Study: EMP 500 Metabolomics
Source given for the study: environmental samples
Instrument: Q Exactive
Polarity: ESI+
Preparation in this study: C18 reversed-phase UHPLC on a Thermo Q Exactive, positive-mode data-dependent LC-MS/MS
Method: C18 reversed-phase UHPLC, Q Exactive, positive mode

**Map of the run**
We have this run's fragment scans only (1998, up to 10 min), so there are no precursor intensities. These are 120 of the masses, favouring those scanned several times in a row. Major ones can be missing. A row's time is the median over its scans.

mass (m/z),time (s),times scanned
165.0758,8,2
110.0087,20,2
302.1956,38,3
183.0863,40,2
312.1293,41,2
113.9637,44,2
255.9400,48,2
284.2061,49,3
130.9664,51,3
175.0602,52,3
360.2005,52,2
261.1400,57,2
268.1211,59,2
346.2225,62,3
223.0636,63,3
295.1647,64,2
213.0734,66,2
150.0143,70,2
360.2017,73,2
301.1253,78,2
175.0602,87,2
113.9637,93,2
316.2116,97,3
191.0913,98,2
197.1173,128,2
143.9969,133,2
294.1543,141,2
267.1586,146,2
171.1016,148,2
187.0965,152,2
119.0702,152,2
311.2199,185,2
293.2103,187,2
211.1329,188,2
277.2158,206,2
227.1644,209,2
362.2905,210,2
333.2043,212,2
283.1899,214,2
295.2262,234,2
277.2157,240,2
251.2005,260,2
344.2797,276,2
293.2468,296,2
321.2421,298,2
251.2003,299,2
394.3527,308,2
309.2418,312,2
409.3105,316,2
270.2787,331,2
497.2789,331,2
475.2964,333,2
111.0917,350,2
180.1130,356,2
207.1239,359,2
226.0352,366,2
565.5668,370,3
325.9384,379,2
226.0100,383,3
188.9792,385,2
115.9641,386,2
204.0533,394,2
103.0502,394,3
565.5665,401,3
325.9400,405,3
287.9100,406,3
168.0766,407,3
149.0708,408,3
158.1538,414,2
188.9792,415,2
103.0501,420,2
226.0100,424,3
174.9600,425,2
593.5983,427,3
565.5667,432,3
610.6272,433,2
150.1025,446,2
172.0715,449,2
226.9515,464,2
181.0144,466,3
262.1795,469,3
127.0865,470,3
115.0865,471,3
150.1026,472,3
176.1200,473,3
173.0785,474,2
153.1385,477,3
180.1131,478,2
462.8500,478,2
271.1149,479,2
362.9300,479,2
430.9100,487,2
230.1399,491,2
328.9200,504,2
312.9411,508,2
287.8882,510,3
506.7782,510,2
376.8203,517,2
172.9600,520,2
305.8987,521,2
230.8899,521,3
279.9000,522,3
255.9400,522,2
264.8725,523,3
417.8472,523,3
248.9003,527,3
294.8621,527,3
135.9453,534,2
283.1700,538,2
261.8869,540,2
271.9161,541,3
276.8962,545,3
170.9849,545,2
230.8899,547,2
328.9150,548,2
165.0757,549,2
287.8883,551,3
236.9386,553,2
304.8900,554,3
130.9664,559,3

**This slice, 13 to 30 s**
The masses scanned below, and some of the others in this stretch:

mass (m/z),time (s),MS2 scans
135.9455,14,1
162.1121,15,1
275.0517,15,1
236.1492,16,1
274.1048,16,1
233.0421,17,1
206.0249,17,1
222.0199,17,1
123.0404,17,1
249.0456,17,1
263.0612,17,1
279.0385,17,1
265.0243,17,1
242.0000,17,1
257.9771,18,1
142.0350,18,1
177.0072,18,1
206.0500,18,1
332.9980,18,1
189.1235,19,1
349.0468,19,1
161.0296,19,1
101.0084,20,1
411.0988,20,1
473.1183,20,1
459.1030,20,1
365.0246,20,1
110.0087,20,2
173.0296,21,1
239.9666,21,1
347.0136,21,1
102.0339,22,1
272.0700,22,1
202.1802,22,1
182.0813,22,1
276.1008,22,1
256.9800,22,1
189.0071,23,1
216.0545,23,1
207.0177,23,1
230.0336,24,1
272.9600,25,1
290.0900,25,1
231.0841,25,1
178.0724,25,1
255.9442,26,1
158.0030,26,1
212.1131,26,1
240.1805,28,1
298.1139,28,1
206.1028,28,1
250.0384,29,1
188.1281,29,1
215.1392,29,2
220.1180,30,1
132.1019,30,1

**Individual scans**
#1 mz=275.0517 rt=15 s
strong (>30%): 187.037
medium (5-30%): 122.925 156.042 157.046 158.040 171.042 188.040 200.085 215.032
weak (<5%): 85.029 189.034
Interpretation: Ion C12H12NaO6+, likely [M+Na]+ of C12H12O6; structure open. This ion alone may not settle the call.
Peak assignments: m/z 215.032 C10H8NaO4+ (loss of C2H4O2); m/z 187.037 C9H8NaO3+ (loss of C3H4O3); m/z 171.042 C9H8NaO2+; m/z 156.042 C7H8O4+•

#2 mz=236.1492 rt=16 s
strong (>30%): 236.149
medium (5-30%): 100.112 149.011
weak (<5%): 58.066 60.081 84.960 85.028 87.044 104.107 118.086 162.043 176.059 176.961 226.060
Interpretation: Tentative composition C10H22NO5+. A better scan would help confirm this.
Peak assignments: m/z 236.149 C10H22NO5+ precursor; m/z 118.086 C5H12NO2+; m/z 104.107 C5H14NO+; m/z 100.112 C6H14N+; m/z 87.044 C4H7O2+; m/z 85.028 C4H5O2+; m/z 60.081 C3H10N+; m/z 58.066 C3H8N+

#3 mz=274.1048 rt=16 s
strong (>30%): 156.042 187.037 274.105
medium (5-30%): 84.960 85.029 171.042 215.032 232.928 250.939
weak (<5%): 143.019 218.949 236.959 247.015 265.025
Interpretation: Tentative composition C13H17NNaO4+. This ion alone may not settle the call.
Peak assignments: m/z 274.105 C13H17NNaO4+ precursor; m/z 215.032 C10H8NaO4+ (loss of C3H9N); m/z 187.037 C9H8NaO3+ (loss of C4H9NO); m/z 171.042 C9H8NaO2+; m/z 156.042 C8H7NNaO+; m/z 85.029 C4H5O2+

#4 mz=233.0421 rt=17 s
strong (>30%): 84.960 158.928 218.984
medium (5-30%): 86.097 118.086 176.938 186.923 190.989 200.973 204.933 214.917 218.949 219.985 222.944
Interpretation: Unknown.

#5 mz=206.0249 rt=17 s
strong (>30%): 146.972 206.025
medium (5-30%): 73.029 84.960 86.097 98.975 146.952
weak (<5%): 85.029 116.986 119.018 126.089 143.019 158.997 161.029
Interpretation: Precursor loses C3H9N to 146.952. By mass alone: 85.029 C4H5O2+, 73.029 C3H5O2+.

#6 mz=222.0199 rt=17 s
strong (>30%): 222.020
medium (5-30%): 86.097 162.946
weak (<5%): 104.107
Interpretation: [M+K]+ of C5H13NO4S; best candidate, uncertain: choline sulfate, C[N+](C)(C)CCOS(=O)(=O)[O-]. A better scan would help confirm this.
Candidates for C5H13NO4S [M+K]+, with the chance of each: choline sulfate, C[N+](C)(C)CCOS(=O)(=O)[O-]: 0.68; none of these: 0.32
Peak assignments: m/z 222.020 C5H13KNO4S+ precursor; m/z 162.946 C2H4KO4S+ (loss of C3H9N); m/z 86.097 C5H12N+

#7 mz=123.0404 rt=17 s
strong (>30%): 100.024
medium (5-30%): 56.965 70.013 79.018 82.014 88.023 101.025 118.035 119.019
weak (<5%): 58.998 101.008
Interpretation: Reads as magnesium adduct ion (MgC4H7N2O+).

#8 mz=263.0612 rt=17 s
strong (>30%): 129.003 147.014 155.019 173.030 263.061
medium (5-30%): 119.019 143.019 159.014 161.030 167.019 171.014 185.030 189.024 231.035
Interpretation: Precursor loses CH4O to 231.035.

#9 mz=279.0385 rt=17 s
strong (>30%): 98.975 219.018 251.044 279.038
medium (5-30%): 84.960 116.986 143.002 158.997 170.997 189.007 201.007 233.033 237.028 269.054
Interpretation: Reads as calcium adduct ion (CaC8H15O8+).

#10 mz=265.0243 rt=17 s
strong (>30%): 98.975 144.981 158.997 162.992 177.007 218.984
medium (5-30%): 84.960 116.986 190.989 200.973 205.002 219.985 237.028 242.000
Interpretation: Reads as calcium adduct ion (CaC7H13O8+).

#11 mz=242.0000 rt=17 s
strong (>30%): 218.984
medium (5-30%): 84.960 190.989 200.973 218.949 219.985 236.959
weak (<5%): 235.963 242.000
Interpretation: Likely inorganic or metal-containing ion.

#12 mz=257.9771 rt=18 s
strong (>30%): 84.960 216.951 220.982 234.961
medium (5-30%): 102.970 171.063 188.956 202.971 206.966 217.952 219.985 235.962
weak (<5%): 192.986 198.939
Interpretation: Likely inorganic or metal-containing ion.

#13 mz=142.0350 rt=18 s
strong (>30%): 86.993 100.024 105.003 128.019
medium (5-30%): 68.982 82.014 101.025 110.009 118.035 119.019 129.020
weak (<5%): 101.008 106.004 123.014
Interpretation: Reads as magnesium adduct ion (MgC4H8NO3+).

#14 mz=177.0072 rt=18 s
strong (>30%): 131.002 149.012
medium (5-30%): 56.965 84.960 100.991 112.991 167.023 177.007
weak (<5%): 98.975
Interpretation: Reads as calcium adduct ion (CaC4H9O5+).

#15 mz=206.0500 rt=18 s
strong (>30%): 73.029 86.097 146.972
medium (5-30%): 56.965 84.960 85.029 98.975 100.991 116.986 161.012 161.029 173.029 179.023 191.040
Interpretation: Precursor loses CH3NO to 161.029. By mass alone: 86.097 C5H12N+, 85.029 C4H5O2+, 73.029 C3H5O2+.

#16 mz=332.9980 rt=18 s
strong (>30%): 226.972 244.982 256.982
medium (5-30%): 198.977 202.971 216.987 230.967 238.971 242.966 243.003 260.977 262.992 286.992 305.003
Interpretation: Likely inorganic or metal-containing ion.

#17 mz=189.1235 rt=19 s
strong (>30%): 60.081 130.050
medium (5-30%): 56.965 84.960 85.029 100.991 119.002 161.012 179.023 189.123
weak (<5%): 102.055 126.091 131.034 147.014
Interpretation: Ion C8H17N2O3+, likely [M+H]+ of C8H16N2O3; structure open. A better scan would help confirm this.
Candidates for C8H16N2O3 [M+H]+, with the chance of each: Val-L-Ala, CC(NC(=O)C(N)C(C)C)C(=O)O: 0.13; Ala-Val, CC(N)C(=O)NC(C(=O)O)C(C)C: 0.08; none of these: 0.79
Peak assignments: m/z 189.123 C8H17N2O3+ precursor; m/z 130.050 C5H8NO3+ (loss of C3H9N); m/z 102.055 C4H8NO2+ (loss of C4H9NO); m/z 85.029 C4H5O2+; m/z 60.081 C3H10N+

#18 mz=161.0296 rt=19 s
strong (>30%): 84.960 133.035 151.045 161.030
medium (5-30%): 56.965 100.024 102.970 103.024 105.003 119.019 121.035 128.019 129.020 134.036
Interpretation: Reads as magnesium adduct ion (MgC4H9O5+). A better scan would help confirm this.

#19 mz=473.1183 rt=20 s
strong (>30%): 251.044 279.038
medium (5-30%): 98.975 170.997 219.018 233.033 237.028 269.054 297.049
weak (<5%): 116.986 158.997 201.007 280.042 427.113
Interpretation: Candidate ion formulas, none certain: C14H27N4O10P2+ 0.10.

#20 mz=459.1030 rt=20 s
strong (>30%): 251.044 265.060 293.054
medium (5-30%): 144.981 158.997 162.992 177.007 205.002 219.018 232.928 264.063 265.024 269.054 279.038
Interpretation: Candidate ion formulas, none certain: C13H25N4O10P2+ 0.18.

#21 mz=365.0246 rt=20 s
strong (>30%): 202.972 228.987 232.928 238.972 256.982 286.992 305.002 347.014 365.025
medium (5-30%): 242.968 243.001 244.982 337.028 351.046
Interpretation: Precursor loses H2O to 347.014, C6H10O5 to 202.972.

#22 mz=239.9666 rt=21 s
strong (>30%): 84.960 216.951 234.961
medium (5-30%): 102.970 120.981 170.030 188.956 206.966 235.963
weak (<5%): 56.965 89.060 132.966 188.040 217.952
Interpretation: Likely inorganic or metal-containing ion.

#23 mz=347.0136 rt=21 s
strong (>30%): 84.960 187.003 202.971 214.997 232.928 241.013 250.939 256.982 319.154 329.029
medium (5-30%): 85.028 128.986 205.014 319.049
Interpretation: By mass alone: 85.028 C4H5O2+.

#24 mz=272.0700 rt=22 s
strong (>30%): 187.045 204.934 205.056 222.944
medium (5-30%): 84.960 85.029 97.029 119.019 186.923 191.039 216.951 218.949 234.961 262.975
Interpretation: By mass alone: 97.029 C5H5O2+, 85.029 C4H5O2+.

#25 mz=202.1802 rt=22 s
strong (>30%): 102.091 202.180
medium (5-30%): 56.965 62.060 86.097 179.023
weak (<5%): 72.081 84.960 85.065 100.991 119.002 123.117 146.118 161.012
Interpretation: Ion C11H24NO2+, likely [M+H]+ of C11H23NO2; structure open. A better scan would help confirm this.
Candidates for C11H23NO2 [M+H]+, with the chance of each: 4-Hydroxy-1-(2-hydroxyethyl)-2,2,6,6-tetramethylpiperidine, CC1(C)CC(O)CC(C)(C)N1CCO: 0.39; none of these: 0.61
Peak assignments: m/z 202.180 C11H24NO2+ precursor; m/z 123.117 C9H15+; m/z 102.091 C5H12NO+; m/z 86.097 C5H12N+; m/z 85.065 C5H9O+; m/z 72.081 C4H10N+; m/z 62.060 C2H8NO+

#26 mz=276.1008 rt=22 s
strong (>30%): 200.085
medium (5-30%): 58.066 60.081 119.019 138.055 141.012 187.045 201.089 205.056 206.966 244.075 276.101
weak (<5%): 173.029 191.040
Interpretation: Candidate ion formulas, none certain: C10H18N3O4S+ 0.17. Precursor loses CH4O to 244.075. By mass alone: 60.081 C3H10N+, 58.066 C3H8N+.

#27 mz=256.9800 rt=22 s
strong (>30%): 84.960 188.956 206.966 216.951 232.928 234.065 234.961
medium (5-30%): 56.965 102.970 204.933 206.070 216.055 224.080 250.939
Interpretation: Likely inorganic or metal-containing ion.

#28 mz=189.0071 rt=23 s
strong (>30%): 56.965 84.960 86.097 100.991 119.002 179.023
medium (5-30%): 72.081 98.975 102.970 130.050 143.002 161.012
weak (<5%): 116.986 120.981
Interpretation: Reads as calcium adduct ion (CaC5H9O5+).

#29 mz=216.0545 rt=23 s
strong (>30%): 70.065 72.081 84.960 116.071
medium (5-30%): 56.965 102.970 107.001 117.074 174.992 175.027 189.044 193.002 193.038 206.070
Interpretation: Reads as calcium adduct ion (CaC7H14NO4+).

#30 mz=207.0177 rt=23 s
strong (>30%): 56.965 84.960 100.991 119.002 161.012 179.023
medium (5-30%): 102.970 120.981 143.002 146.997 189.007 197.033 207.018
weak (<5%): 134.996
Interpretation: Reads as calcium adduct ion (CaC5H11O6+).

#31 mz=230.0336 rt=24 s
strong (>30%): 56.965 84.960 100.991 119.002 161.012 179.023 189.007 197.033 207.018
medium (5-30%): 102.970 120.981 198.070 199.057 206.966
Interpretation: Reads as calcium adduct ion (CaC7H12NO5+).

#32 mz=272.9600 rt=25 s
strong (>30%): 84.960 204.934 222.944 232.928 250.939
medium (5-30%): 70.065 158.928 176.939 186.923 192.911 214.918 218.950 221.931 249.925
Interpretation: Likely inorganic or metal-containing ion.

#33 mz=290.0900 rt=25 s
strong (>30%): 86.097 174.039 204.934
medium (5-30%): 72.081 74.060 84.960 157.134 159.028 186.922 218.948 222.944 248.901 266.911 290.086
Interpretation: By mass alone: 157.134 C8H17N2O+, 86.097 C5H12N+, 74.060 C3H8NO+, 72.081 C4H10N+.

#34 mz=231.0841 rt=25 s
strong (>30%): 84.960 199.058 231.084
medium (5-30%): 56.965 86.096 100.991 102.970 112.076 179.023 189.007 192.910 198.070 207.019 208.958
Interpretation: Precursor loses CH4O to 199.058.

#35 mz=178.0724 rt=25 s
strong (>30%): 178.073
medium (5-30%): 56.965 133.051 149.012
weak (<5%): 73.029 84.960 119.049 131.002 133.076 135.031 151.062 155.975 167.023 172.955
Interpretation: Ion formula C7H8N5O+; adduct and structure open. A better scan would help confirm this.

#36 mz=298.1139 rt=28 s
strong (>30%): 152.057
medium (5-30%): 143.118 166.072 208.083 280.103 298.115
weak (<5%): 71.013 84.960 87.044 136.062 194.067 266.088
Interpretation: Tentative composition C11H16N5O5+.
Peak assignments: m/z 298.115 C11H16N5O5+ precursor; m/z 280.103 C11H14N5O4+ (loss of H2O); m/z 266.088 C10H12N5O4+ (loss of CH4O); m/z 208.083 C8H10N5O2+ (loss of C3H6O3); m/z 194.067 C7H8N5O2+; m/z 166.072 C6H8N5O+; m/z 152.057 C5H6N5O+; m/z 87.044 C4H7O2+; m/z 71.013 C3H3O2+

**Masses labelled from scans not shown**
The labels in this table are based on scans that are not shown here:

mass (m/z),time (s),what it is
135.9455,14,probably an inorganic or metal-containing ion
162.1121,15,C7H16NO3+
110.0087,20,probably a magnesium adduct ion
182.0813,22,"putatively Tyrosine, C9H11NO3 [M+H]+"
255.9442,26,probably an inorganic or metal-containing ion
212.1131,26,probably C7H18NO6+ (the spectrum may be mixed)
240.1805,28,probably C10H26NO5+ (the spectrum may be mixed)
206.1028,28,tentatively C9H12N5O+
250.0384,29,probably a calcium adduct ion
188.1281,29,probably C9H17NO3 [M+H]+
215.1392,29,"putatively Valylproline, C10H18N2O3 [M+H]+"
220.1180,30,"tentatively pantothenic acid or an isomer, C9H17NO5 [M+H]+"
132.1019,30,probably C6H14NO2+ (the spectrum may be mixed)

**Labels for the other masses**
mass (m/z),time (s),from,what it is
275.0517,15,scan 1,probably C12H12O6 [M+Na]+
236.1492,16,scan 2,tentatively C10H22NO5+
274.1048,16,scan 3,tentatively C13H17NNaO4+
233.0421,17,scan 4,unknown
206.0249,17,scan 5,unknown
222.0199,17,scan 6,"tentatively choline sulfate, C5H13NO4S [M+K]+"
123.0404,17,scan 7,probably a magnesium adduct ion
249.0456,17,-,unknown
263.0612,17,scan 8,unknown
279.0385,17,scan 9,probably a calcium adduct ion
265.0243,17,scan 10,probably a calcium adduct ion
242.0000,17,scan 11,probably an inorganic or metal-containing ion
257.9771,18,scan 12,probably an inorganic or metal-containing ion
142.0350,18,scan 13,probably a magnesium adduct ion
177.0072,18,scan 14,probably a calcium adduct ion
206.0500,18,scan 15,unknown
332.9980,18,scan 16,probably an inorganic or metal-containing ion
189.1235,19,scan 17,probably C8H16N2O3 [M+H]+
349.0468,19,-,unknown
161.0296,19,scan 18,probably a magnesium adduct ion
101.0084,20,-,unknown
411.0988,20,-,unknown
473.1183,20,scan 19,unknown
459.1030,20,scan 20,unknown
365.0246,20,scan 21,unknown
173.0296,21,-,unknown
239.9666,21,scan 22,probably an inorganic or metal-containing ion
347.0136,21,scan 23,unknown
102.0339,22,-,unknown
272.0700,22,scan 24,unknown
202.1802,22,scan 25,probably C11H23NO2 [M+H]+
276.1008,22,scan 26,unknown
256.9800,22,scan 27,probably an inorganic or metal-containing ion
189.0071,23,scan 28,probably a calcium adduct ion
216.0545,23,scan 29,probably a calcium adduct ion
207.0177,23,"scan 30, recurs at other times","probably a calcium adduct ion (perhaps background, or a peak's tail)"
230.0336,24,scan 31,probably a calcium adduct ion
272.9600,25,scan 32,probably an inorganic or metal-containing ion
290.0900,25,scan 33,unknown
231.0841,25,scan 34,unknown
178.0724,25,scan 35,probably C7H8N5O+
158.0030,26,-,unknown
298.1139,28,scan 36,tentatively C11H16N5O5+